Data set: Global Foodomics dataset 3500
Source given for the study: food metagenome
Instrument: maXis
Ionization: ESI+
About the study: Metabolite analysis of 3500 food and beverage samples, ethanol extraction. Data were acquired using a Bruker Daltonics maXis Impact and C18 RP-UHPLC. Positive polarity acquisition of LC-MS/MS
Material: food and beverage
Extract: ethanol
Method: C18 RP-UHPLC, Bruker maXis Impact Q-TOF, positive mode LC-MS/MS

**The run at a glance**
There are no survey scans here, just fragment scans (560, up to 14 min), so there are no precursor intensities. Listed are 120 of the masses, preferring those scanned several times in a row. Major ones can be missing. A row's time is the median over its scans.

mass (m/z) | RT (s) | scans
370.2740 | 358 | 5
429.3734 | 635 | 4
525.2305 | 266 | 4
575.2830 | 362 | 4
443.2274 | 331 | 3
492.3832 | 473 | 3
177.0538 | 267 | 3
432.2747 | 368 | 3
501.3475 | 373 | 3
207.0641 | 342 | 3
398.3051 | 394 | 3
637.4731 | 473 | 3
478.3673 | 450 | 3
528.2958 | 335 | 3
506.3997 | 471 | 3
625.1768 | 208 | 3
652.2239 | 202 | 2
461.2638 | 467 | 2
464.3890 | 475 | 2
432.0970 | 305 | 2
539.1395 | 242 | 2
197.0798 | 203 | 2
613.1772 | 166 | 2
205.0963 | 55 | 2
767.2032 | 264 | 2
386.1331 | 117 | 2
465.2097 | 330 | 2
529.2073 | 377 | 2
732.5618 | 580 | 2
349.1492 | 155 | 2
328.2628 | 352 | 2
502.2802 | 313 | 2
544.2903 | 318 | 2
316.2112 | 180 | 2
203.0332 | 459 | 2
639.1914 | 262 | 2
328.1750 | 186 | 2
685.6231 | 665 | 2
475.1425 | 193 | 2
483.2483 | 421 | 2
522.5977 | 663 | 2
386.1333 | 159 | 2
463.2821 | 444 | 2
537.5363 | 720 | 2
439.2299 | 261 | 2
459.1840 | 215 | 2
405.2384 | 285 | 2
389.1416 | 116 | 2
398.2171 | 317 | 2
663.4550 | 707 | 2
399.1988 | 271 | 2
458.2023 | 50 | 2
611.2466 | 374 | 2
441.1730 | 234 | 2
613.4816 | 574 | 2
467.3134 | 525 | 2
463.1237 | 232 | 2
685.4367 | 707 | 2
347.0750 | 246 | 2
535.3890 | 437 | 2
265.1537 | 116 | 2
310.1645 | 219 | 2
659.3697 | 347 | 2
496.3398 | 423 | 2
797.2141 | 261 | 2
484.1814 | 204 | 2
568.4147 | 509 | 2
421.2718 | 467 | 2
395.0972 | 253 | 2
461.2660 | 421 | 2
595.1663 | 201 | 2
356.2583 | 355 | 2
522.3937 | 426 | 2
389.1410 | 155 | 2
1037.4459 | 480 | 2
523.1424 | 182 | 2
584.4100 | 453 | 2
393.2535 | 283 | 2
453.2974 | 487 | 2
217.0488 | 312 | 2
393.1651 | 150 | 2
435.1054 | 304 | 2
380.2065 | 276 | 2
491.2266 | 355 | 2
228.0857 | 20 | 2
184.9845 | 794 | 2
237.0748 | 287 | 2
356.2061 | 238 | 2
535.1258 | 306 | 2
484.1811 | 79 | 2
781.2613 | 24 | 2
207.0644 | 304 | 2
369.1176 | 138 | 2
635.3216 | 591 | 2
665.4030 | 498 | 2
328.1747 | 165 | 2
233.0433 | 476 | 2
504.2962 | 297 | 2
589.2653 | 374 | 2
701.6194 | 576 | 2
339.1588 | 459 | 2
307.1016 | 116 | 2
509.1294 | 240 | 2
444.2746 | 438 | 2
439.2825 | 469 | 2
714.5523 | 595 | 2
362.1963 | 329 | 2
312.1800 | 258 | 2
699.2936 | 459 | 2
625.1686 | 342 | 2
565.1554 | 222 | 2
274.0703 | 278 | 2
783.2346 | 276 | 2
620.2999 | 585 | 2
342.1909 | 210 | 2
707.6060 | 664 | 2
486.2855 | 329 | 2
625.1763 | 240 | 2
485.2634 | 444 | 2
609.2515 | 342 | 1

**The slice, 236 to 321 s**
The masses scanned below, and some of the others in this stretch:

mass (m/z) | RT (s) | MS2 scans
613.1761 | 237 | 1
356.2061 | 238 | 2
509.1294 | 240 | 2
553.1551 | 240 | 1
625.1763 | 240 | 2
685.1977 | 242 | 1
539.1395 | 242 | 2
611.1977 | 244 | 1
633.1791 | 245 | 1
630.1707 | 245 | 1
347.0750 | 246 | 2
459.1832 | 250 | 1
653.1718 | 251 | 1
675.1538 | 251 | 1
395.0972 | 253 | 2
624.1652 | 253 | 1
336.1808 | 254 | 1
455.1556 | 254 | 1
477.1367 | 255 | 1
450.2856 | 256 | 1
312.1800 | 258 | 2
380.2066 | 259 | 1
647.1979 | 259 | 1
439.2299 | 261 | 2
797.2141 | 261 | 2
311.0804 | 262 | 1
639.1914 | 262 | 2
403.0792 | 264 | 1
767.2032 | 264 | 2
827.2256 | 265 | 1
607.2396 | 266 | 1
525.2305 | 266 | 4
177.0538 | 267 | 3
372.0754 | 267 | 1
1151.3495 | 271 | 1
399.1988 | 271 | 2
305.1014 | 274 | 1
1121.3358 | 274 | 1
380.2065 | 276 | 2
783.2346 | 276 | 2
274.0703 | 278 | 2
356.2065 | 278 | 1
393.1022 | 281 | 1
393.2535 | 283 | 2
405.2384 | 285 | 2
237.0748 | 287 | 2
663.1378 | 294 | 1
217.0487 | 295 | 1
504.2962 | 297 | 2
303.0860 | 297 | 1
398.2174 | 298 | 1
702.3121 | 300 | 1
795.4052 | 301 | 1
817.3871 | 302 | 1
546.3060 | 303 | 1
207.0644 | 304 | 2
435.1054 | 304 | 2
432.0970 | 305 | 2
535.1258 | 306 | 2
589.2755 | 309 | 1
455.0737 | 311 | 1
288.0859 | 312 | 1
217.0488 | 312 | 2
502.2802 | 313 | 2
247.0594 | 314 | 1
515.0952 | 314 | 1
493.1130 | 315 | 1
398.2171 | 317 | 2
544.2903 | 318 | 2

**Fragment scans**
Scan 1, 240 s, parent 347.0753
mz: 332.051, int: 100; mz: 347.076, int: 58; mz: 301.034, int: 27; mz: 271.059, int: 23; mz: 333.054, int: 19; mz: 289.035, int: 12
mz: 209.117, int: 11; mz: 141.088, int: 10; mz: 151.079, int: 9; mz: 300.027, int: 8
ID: Likely Limocitrin, COc1cc(-c2oc3c(OC)c(O)cc(O)c3c(=O)c2O)ccc1O or a close isomer (C17H14O8, [M+H]+). Class: Flavonoids.
Structure candidates for C17H14O8 [M+H]+, most likely first: Limocitrin, COc1cc(-c2oc3c(OC)c(O)cc(O)c3c(=O)c2O)ccc1O, p=21%; Gossypetin 8,4'-dimethyl ether, COc1ccc(-c2oc3c(OC)c(O)cc(O)c3c(=O)c2O)cc1O, p=4%; other, p=75%
Peaks: 271.059 C15H11O5+ loss of C2H4O3; 289.035 C14H9O7+ loss of C3H6O; 301.034 C15H9O7+ loss of C2H6O; 347.076 C17H15O8+ precursor

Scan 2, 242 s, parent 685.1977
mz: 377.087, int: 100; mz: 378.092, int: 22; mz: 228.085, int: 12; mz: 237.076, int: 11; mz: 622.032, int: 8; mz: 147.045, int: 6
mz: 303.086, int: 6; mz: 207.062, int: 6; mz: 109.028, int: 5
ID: Tentative composition C30H37O18+. A better scan would help confirm this.
Peaks: 109.028 C6H5O2+; 147.045 C9H7O2+; 207.062 C11H11O4+; 237.076 C12H13O5+; 303.086 C16H15O6+

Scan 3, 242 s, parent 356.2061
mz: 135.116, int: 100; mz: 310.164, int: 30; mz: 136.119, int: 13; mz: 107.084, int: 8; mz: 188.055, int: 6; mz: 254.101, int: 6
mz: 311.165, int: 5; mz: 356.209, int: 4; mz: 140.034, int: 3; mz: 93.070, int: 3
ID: Tentative composition C18H30NO6+.
Peaks: 107.084 C8H11+; 135.116 C10H15+; 188.055 C7H10NO5+; 254.101 C12H16NO5+; 310.164 C16H24NO5+ loss of C2H6O; 356.209 C18H30NO6+ precursor

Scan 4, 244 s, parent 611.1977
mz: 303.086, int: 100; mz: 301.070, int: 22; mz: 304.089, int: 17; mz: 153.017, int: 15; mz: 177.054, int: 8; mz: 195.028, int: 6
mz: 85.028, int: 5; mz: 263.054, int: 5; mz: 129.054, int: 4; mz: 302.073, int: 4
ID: [M+H]+ of C28H34O15; a weak lead is Hesperidin, COc1ccc(C2CC(=O)c3c(O)cc(OC4OC(COC5OC(C)C(O)C(O)C5O)C(O)C(O)C4O)cc3O2)cc1O or something close to it.
Peaks: 85.028 C4H5O2+; 129.054 C6H9O3+; 153.017 C7H5O4+; 177.054 C10H9O3+; 195.028 C9H7O5+; 263.054 C13H11O6+; 301.070 C16H13O6+; 303.086 C16H15O6+

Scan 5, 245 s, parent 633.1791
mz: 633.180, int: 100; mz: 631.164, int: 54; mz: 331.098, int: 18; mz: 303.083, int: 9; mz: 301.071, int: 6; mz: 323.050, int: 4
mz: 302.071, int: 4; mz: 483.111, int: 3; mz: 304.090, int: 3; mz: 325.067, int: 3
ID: Appears at about the same time as scan 4, and the two masses fit one molecule, C28H34O15, as [M+H]+ there and [M+Na]+ here. The ion is then C28H34NaO15+.

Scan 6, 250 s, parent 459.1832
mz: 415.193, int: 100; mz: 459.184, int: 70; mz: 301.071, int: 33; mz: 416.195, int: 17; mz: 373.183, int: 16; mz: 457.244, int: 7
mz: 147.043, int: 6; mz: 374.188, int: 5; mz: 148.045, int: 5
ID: Ion C19H32NaO11+, likely [M+Na]+ of C19H32O11; structure open.
Peaks: 147.043 C9H7O2+; 415.193 C18H32NaO9+ loss of CO2; 459.184 C19H32NaO11+ precursor

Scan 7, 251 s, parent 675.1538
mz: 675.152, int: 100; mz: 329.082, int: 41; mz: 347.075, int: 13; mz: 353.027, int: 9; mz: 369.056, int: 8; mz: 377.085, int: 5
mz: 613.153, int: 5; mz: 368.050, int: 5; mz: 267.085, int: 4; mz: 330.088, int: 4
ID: Ion C29H32NaO17+, likely [M+Na]+ of C29H32O17; structure open.
Peaks: 613.153 C28H30NaO14+ loss of CH2O3; 675.152 C29H32NaO17+ precursor

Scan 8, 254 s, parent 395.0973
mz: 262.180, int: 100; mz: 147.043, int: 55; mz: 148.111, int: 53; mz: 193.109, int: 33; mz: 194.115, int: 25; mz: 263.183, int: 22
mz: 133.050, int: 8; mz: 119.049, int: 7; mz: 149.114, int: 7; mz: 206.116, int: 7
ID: Tentative composition C18H19O10+. A better scan would help confirm this. Much of the strong signal is not assigned to this ion.

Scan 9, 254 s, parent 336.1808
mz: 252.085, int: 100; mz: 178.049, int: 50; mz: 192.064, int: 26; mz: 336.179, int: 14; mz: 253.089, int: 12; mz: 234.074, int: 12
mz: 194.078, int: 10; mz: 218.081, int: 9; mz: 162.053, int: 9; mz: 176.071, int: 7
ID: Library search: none. Candidate ion formulas, none certain: C18H26NO5+, score 0.60. If C18H26NO5+: assigned ions: 252.085 C12H14NO5+, 234.074 C12H12NO4+, 218.081 C12H12NO3+, 194.078 C10H12NO3+, 192.064 C10H10NO3+, 178.049 C9H8NO3+, 176.071 C10H10NO2+, 162.053 C9H8NO2+.

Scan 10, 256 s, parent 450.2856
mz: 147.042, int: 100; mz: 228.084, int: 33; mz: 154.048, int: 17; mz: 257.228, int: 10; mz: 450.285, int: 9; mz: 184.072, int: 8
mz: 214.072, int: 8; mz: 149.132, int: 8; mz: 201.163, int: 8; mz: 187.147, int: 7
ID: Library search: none. Formula: undetermined.

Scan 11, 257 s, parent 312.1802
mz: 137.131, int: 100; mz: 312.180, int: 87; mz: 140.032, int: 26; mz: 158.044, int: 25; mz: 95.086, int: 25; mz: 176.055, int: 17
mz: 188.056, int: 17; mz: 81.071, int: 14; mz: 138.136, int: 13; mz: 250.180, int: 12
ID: Ion C16H26NO5+, likely [M+H]+ of C16H25NO5; structure open.
Peaks: 95.086 C7H11+; 137.131 C10H17+; 140.032 C6H6NO3+; 158.044 C6H8NO4+; 176.055 C6H10NO5+; 188.056 C7H10NO5+; 250.180 C15H24NO2+ loss of CH2O3; 312.180 C16H26NO5+ precursor

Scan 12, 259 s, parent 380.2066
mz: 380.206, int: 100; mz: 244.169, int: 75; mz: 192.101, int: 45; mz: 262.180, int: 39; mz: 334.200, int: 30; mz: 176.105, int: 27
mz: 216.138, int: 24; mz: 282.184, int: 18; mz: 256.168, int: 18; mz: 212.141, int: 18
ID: Ion C20H30NO6+, likely [M+H]+ of C20H29NO6; structure open.
Peaks: 176.105 C11H14NO+; 192.101 C11H14NO2+; 212.141 C15H18N+; 216.138 C14H18NO+; 244.169 C16H22NO+; 256.168 C17H22NO+; 262.180 C16H24NO2+; 282.184 C19H24NO+; 334.200 C19H28NO4+ loss of CH2O2; 380.206 C20H30NO6+ precursor

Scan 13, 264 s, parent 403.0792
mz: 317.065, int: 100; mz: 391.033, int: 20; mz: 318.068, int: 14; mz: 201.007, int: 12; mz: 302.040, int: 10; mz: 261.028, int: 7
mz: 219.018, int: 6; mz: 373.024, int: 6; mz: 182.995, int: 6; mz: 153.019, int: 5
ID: Likely metal adduct ion.

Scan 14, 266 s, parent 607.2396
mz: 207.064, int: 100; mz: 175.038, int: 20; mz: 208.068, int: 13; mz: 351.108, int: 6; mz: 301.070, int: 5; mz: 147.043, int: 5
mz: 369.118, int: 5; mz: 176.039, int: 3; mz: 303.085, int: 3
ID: Ion C30H39O13+, likely [M+H]+ of C30H38O13; structure open.
Peaks: 147.043 C9H7O2+; 175.038 C10H7O3+; 207.064 C11H11O4+; 301.070 C16H13O6+; 369.118 C17H21O9+

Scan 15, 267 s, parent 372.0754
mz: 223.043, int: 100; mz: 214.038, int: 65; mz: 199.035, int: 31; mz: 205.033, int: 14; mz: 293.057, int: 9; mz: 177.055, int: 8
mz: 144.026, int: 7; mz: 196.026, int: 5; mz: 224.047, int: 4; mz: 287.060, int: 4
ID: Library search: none. Formula: undetermined.

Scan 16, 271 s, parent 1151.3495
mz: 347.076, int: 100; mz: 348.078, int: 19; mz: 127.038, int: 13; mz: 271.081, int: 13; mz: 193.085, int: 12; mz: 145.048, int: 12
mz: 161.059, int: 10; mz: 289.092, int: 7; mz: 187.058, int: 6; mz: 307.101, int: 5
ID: Ion C54H64NaO26+, likely [2M+Na]+ of C27H32O13; structure open. This ion alone may not settle the call.
Peaks: 127.038 C6H7O3+; 145.048 C6H9O4+; 161.059 C10H9O2+; 193.085 C11H13O3+; 271.081 C12H15O7+; 289.092 C12H17O8+; 347.076 C17H15O8+

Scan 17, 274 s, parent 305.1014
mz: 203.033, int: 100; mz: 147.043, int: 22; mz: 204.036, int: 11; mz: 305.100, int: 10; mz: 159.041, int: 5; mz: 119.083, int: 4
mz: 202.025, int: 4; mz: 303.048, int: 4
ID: Likely Oxypeucedanin, CC(C)(O)C(O)COc1c2ccoc2cc2oc(=O)ccc12 (C16H16O6, [M+H]+).
Structure candidates for C16H16O6 [M+H]+, most likely first: Oxypeucedanin, CC(C)(O)C(O)COc1c2ccoc2cc2oc(=O)ccc12, p=81%; other, p=19%
Peaks: 147.043 C9H7O2+; 203.033 C11H7O4+; 305.100 C16H17O6+ precursor

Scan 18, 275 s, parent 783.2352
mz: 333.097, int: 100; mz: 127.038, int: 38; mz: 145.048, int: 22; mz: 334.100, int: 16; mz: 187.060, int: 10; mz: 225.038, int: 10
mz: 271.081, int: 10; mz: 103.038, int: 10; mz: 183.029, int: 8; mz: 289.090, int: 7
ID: Tentative composition C35H43O20+.
Peaks: 103.038 C4H7O3+; 127.038 C6H7O3+; 145.048 C6H9O4+; 183.029 C8H7O5+; 187.060 C8H11O5+; 225.038 C10H9O6+; 271.081 C12H15O7+; 289.090 C12H17O8+; 333.097 C17H17O7+

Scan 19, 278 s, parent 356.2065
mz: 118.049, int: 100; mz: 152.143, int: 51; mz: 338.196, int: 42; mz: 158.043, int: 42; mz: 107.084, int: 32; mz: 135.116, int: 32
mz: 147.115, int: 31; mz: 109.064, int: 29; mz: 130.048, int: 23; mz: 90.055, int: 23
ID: Tentative composition C18H30NO6+.
Peaks: 90.055 C3H8NO2+; 107.084 C8H11+; 109.064 C7H9O+; 118.049 C4H8NO3+; 130.048 C5H8NO3+; 135.116 C10H15+; 147.115 C11H15+; 152.143 C10H18N+; 158.043 C6H8NO4+; 338.196 C18H28NO5+ loss of H2O

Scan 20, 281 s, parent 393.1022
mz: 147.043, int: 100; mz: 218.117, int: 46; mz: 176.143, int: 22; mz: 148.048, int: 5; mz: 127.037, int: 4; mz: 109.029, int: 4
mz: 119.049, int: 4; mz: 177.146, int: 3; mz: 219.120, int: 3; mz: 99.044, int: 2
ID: Ion formula C15H21O12+; adduct and structure open. A better scan would help confirm this.
Peaks: 109.029 C6H5O2+; 119.049 C8H7O+; 127.037 C6H7O3+; 147.043 C9H7O2+

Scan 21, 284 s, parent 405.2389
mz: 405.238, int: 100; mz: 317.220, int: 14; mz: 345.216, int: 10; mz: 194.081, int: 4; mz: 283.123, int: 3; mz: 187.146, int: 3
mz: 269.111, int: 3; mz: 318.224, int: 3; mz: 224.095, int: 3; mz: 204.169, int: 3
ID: [M+H]+ of C22H32N2O5; a weak lead is benzquinamide, CCN(CC)C(=O)C1CN2CCc3cc(OC)c(OC)cc3C2CC1OC(C)=O or something close to it.
Structure candidates for C22H32N2O5 [M+H]+, most likely first: benzquinamide, CCN(CC)C(=O)C1CN2CCc3cc(OC)c(OC)cc3C2CC1OC(C)=O, p=45%; other, p=55%
Peaks: 187.146 C14H19+; 194.081 C10H12NO3+; 269.111 C12H17N2O5+; 317.220 C19H29N2O2+ loss of C3H4O3; 345.216 C20H29N2O3+ loss of C2H4O2; 405.238 C22H33N2O5+ precursor

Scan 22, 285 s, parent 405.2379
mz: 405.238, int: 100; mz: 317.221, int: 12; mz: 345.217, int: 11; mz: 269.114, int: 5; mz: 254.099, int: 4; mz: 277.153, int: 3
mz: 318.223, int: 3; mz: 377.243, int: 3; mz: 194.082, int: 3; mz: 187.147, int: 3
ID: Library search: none. Candidate ion formulas, none certain: C22H33N2O5+, score 0.28. Precursor loses CO to 377.243, C2H4O2 to 345.217.

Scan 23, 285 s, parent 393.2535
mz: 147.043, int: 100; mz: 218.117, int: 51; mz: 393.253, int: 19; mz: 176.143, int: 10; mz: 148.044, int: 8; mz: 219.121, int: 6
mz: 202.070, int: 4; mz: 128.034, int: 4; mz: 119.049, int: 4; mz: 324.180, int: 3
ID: Tentative composition C25H33N2O2+.
Peaks: 147.043 C9H7O2+; 176.143 C12H18N+; 218.117 C13H16NO2+; 393.253 C25H33N2O2+ precursor

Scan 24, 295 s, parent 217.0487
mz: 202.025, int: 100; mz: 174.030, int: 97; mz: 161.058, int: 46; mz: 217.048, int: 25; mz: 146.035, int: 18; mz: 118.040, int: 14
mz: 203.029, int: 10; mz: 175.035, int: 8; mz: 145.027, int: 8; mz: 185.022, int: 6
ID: Likely Bergapten, COc1c2ccoc2cc2oc(=O)ccc12 or a close isomer (C12H8O4, [M+H]+).
Structure candidates for C12H8O4 [M+H]+, most likely first: Bergapten, COc1c2ccoc2cc2oc(=O)ccc12, p=45%; methoxsalen, COc1c2occc2cc2ccc(=O)oc12, p=6%; 4-methoxyfuro[2,3-f]chromen-7-one, COc1cc2oc(=O)ccc2c2occc12, p=6%; other, p=43%
Peaks: 145.027 C9H5O2+ loss of C3H4O2; 161.058 C10H9O2+ loss of C2O2; 217.048 C12H9O4+ precursor

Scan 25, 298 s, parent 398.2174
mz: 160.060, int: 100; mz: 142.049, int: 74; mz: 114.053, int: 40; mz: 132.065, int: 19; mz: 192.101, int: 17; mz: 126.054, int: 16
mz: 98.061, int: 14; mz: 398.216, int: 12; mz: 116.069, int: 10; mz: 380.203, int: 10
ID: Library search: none. Candidate ion formulas, none certain: C20H32NO7+, score 0.80. The first would be C20H31NO7 as [M+H]+. If C20H32NO7+: peaks explained: 380.203 C20H30NO6+, 192.101 C11H14NO2+, 160.060 C6H10NO4+, 142.049 C6H8NO3+, 132.065 C5H10NO3+, 126.054 C6H8NO2+, 116.069 C5H10NO2+, 114.053 C5H8NO2+, 98.061 C5H8NO+.

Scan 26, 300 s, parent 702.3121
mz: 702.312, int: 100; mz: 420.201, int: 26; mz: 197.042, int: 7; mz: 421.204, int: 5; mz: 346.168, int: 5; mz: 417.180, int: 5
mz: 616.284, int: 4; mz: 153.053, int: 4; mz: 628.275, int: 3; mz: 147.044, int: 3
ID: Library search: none. Candidate ion formulas, none certain: C36H48NO13+, score 0.16.

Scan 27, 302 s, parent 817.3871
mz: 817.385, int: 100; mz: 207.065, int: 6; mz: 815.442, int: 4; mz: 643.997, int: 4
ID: Ion formula C39H54N8NaO10+; adduct and structure open. This ion alone may not settle the call.

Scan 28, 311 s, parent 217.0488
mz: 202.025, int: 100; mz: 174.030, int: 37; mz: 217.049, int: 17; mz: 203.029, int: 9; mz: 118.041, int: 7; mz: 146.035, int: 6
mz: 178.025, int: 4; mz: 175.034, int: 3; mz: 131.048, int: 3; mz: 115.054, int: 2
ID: Likely Bergapten, COc1c2ccoc2cc2oc(=O)ccc12 or a close isomer (C12H8O4, [M+H]+). Class: Coumarins and derivatives.
Structure candidates for C12H8O4 [M+H]+, most likely first: Bergapten, COc1c2ccoc2cc2oc(=O)ccc12, p=46%; methoxsalen, COc1c2occc2cc2ccc(=O)oc12, p=6%; 4-methoxyfuro[2,3-f]chromen-7-one, COc1cc2oc(=O)ccc2c2occc12, p=6%; other, p=42%

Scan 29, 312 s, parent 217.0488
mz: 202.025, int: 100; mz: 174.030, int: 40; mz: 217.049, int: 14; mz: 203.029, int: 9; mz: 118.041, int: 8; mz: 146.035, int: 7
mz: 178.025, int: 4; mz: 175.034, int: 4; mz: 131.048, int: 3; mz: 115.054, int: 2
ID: Likely Bergapten, COc1c2ccoc2cc2oc(=O)ccc12 or a close isomer (C12H8O4, [M+H]+). Class: Coumarins and derivatives.
Structure candidates for C12H8O4 [M+H]+, most likely first: Bergapten, COc1c2ccoc2cc2oc(=O)ccc12, p=46%; methoxsalen, COc1c2occc2cc2ccc(=O)oc12, p=6%; 4-methoxyfuro[2,3-f]chromen-7-one, COc1cc2oc(=O)ccc2c2occc12, p=6%; other, p=42%

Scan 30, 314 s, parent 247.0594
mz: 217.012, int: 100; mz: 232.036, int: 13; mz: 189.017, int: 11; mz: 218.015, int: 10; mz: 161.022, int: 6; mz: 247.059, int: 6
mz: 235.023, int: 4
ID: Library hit: Isopimpinellin; C13H10O5; [M+H]+; COc1c2ccoc2c(OC)c2oc(=O)ccc12.
Peaks: 161.022 C9H5O3+ loss of C4H6O2; 247.059 C13H11O5+ precursor

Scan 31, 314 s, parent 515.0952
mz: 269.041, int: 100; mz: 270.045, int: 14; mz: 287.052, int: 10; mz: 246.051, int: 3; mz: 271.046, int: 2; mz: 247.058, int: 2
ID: Appears at about the same time as scan 30, and together they fit one molecule, C13H10O5, as [M+H]+ there and [2M+Na]+ here. Likely Isopimpinellin, COc1c2ccoc2c(OC)c2oc(=O)ccc12 (C13H10O5, [2M+Na]+). This ion alone may not settle the call.

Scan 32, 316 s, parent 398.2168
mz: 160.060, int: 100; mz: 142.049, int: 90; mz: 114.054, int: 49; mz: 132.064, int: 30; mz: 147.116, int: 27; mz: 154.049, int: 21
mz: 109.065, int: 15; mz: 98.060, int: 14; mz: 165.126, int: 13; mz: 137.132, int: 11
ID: Tentative composition C20H32NO7+. A better scan would help confirm this.
Peaks: 98.060 C5H8NO+; 109.065 C7H9O+; 114.054 C5H8NO2+; 132.064 C5H10NO3+; 137.132 C10H17+; 142.049 C6H8NO3+; 147.116 C11H15+; 154.049 C7H8NO3+; 160.060 C6H10NO4+; 165.126 C11H17O+

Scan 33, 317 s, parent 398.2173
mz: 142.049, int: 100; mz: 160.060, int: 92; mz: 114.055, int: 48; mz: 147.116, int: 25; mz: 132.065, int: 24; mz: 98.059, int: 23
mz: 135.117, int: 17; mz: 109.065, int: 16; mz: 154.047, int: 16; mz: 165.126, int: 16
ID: Tentative composition C20H32NO7+. A better scan would help confirm this.
Peaks: 98.059 C5H8NO+; 109.065 C7H9O+; 114.055 C5H8NO2+; 132.065 C5H10NO3+; 135.117 C10H15+; 142.049 C6H8NO3+; 147.116 C11H15+; 160.060 C6H10NO4+; 165.126 C11H17O+

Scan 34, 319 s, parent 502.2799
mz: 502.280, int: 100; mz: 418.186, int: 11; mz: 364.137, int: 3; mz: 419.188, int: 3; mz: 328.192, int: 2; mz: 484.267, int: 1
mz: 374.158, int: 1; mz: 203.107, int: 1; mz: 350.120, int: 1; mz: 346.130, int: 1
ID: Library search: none. Candidate ion formulas, none certain: C28H40NO7+, score 0.85. If C28H40NO7+: fragments: 484.267 C28H38NO6+, 418.186 C22H28NO7+, 374.158 C20H24NO6+, 364.137 C18H22NO7+, 350.120 C17H20NO7+, 328.192 C20H26NO3+, 203.107 C13H15O2+. Precursor loses H2O to 484.267.

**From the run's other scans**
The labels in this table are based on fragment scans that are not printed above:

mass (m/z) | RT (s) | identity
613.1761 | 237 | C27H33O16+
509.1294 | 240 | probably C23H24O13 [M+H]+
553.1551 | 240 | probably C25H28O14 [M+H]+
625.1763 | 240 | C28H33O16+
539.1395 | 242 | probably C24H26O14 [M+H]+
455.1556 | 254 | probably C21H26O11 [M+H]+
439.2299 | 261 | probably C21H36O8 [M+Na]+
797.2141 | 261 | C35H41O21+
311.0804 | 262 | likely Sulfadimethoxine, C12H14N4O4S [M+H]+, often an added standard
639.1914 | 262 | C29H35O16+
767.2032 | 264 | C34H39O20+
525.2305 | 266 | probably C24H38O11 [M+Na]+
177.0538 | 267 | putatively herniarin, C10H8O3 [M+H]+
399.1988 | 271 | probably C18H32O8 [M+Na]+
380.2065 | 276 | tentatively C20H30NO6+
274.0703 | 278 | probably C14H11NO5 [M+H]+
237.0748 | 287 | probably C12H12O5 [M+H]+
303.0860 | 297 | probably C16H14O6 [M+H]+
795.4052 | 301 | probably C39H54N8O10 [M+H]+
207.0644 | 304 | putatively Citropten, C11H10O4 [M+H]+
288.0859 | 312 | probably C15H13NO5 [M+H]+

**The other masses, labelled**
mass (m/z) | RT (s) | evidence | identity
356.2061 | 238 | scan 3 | tentatively C18H30NO6+
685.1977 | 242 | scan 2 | tentatively C30H37O18+
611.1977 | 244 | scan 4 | tentatively Hesperidin or an isomer, C28H34O15 [M+H]+
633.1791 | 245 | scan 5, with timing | probably [M+Na]+ of the molecule that gives 611.1977 (tentatively Hesperidin or an isomer)
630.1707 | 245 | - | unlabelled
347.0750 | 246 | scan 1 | likely Limocitrin or an isomer, C17H14O8 [M+H]+
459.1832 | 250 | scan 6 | probably C19H32O11 [M+Na]+
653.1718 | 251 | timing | probably [M+H]+ of the molecule that gives 675.1538 (C29H32O17)
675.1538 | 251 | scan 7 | probably C29H32O17 [M+Na]+
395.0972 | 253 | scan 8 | tentatively C18H19O10+ (the spectrum may be mixed)
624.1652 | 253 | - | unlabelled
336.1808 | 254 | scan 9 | unlabelled
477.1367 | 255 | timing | probably [M+Na]+ of the molecule that gives 455.1556 (C21H26O11)
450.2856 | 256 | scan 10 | unlabelled
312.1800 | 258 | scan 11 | probably C16H25NO5 [M+H]+
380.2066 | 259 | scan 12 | probably C20H29NO6 [M+H]+
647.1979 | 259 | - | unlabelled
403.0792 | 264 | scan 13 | probably a metal adduct ion
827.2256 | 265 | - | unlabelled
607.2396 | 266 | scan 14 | probably C30H38O13 [M+H]+
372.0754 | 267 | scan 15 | unlabelled
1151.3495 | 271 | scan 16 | probably C27H32O13 [2M+Na]+
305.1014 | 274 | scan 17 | likely Oxypeucedanin, C16H16O6 [M+H]+
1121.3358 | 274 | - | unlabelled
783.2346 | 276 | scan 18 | tentatively C35H43O20+
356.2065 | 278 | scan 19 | tentatively C18H30NO6+
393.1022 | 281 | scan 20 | probably C15H21O12+
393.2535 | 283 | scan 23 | tentatively C25H33N2O2+
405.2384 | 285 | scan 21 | tentatively benzquinamide or an isomer, C22H32N2O5 [M+H]+
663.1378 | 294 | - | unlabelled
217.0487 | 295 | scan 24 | likely Bergapten or an isomer, C12H8O4 [M+H]+
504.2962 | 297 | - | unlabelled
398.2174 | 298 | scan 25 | unlabelled
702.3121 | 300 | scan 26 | unlabelled
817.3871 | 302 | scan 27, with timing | probably [M+Na]+ of the molecule that gives 795.4052 (C39H54N8O10)
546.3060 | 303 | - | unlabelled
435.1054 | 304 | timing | probably [2M+Na]+ of the molecule that gives 207.0644 (putatively Citropten)
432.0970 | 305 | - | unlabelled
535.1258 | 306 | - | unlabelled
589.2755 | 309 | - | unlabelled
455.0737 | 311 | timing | probably [2M+Na]+ of the molecule that gives 217.0488 (likely Bergapten or an isomer)
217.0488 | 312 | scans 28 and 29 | likely Bergapten or an isomer, C12H8O4 [M+H]+
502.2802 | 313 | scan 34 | unlabelled
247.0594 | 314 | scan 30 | putatively Isopimpinellin, C13H10O5 [M+H]+
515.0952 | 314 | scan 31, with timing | probably [2M+Na]+ of the molecule that gives 247.0594 (putatively Isopimpinellin)
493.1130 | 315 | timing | probably [2M+H]+ of the molecule that gives 247.0594 (putatively Isopimpinellin)
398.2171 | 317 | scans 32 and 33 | tentatively C20H32NO7+
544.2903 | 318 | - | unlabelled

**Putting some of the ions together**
- At 244 s, 2 masses probably come from one molecule, tentatively Hesperidin or an isomer (C28H34O15): 611.1977 [M+H]+ and 633.1791 [M+Na]+.
- At 251 s, 2 masses probably come from one molecule, C29H32O17: 675.1538 [M+Na]+ and 653.1718 [M+H]+.
- At 254 s, 2 masses probably come from one molecule, C21H26O11: 455.1556 [M+H]+ and 477.1367 [M+Na]+.
- At 301 s, 2 masses probably come from one molecule, C39H54N8O10: 795.4052 [M+H]+ and 817.3871 [M+Na]+.
- At 304 s, 2 masses probably come from one molecule, putatively Citropten (C11H10O4): 207.0644 [M+H]+ and 435.1054 [2M+Na]+.
- At 312 s, 2 masses probably come from one molecule, likely Bergapten or an isomer (C12H8O4): 217.0488 [M+H]+ and 455.0737 [2M+Na]+.
- At 314 s, 3 masses probably come from one molecule, putatively Isopimpinellin (C13H10O5): 247.0594 [M+H]+, 493.1130 [2M+H]+ and 515.0952 [2M+Na]+.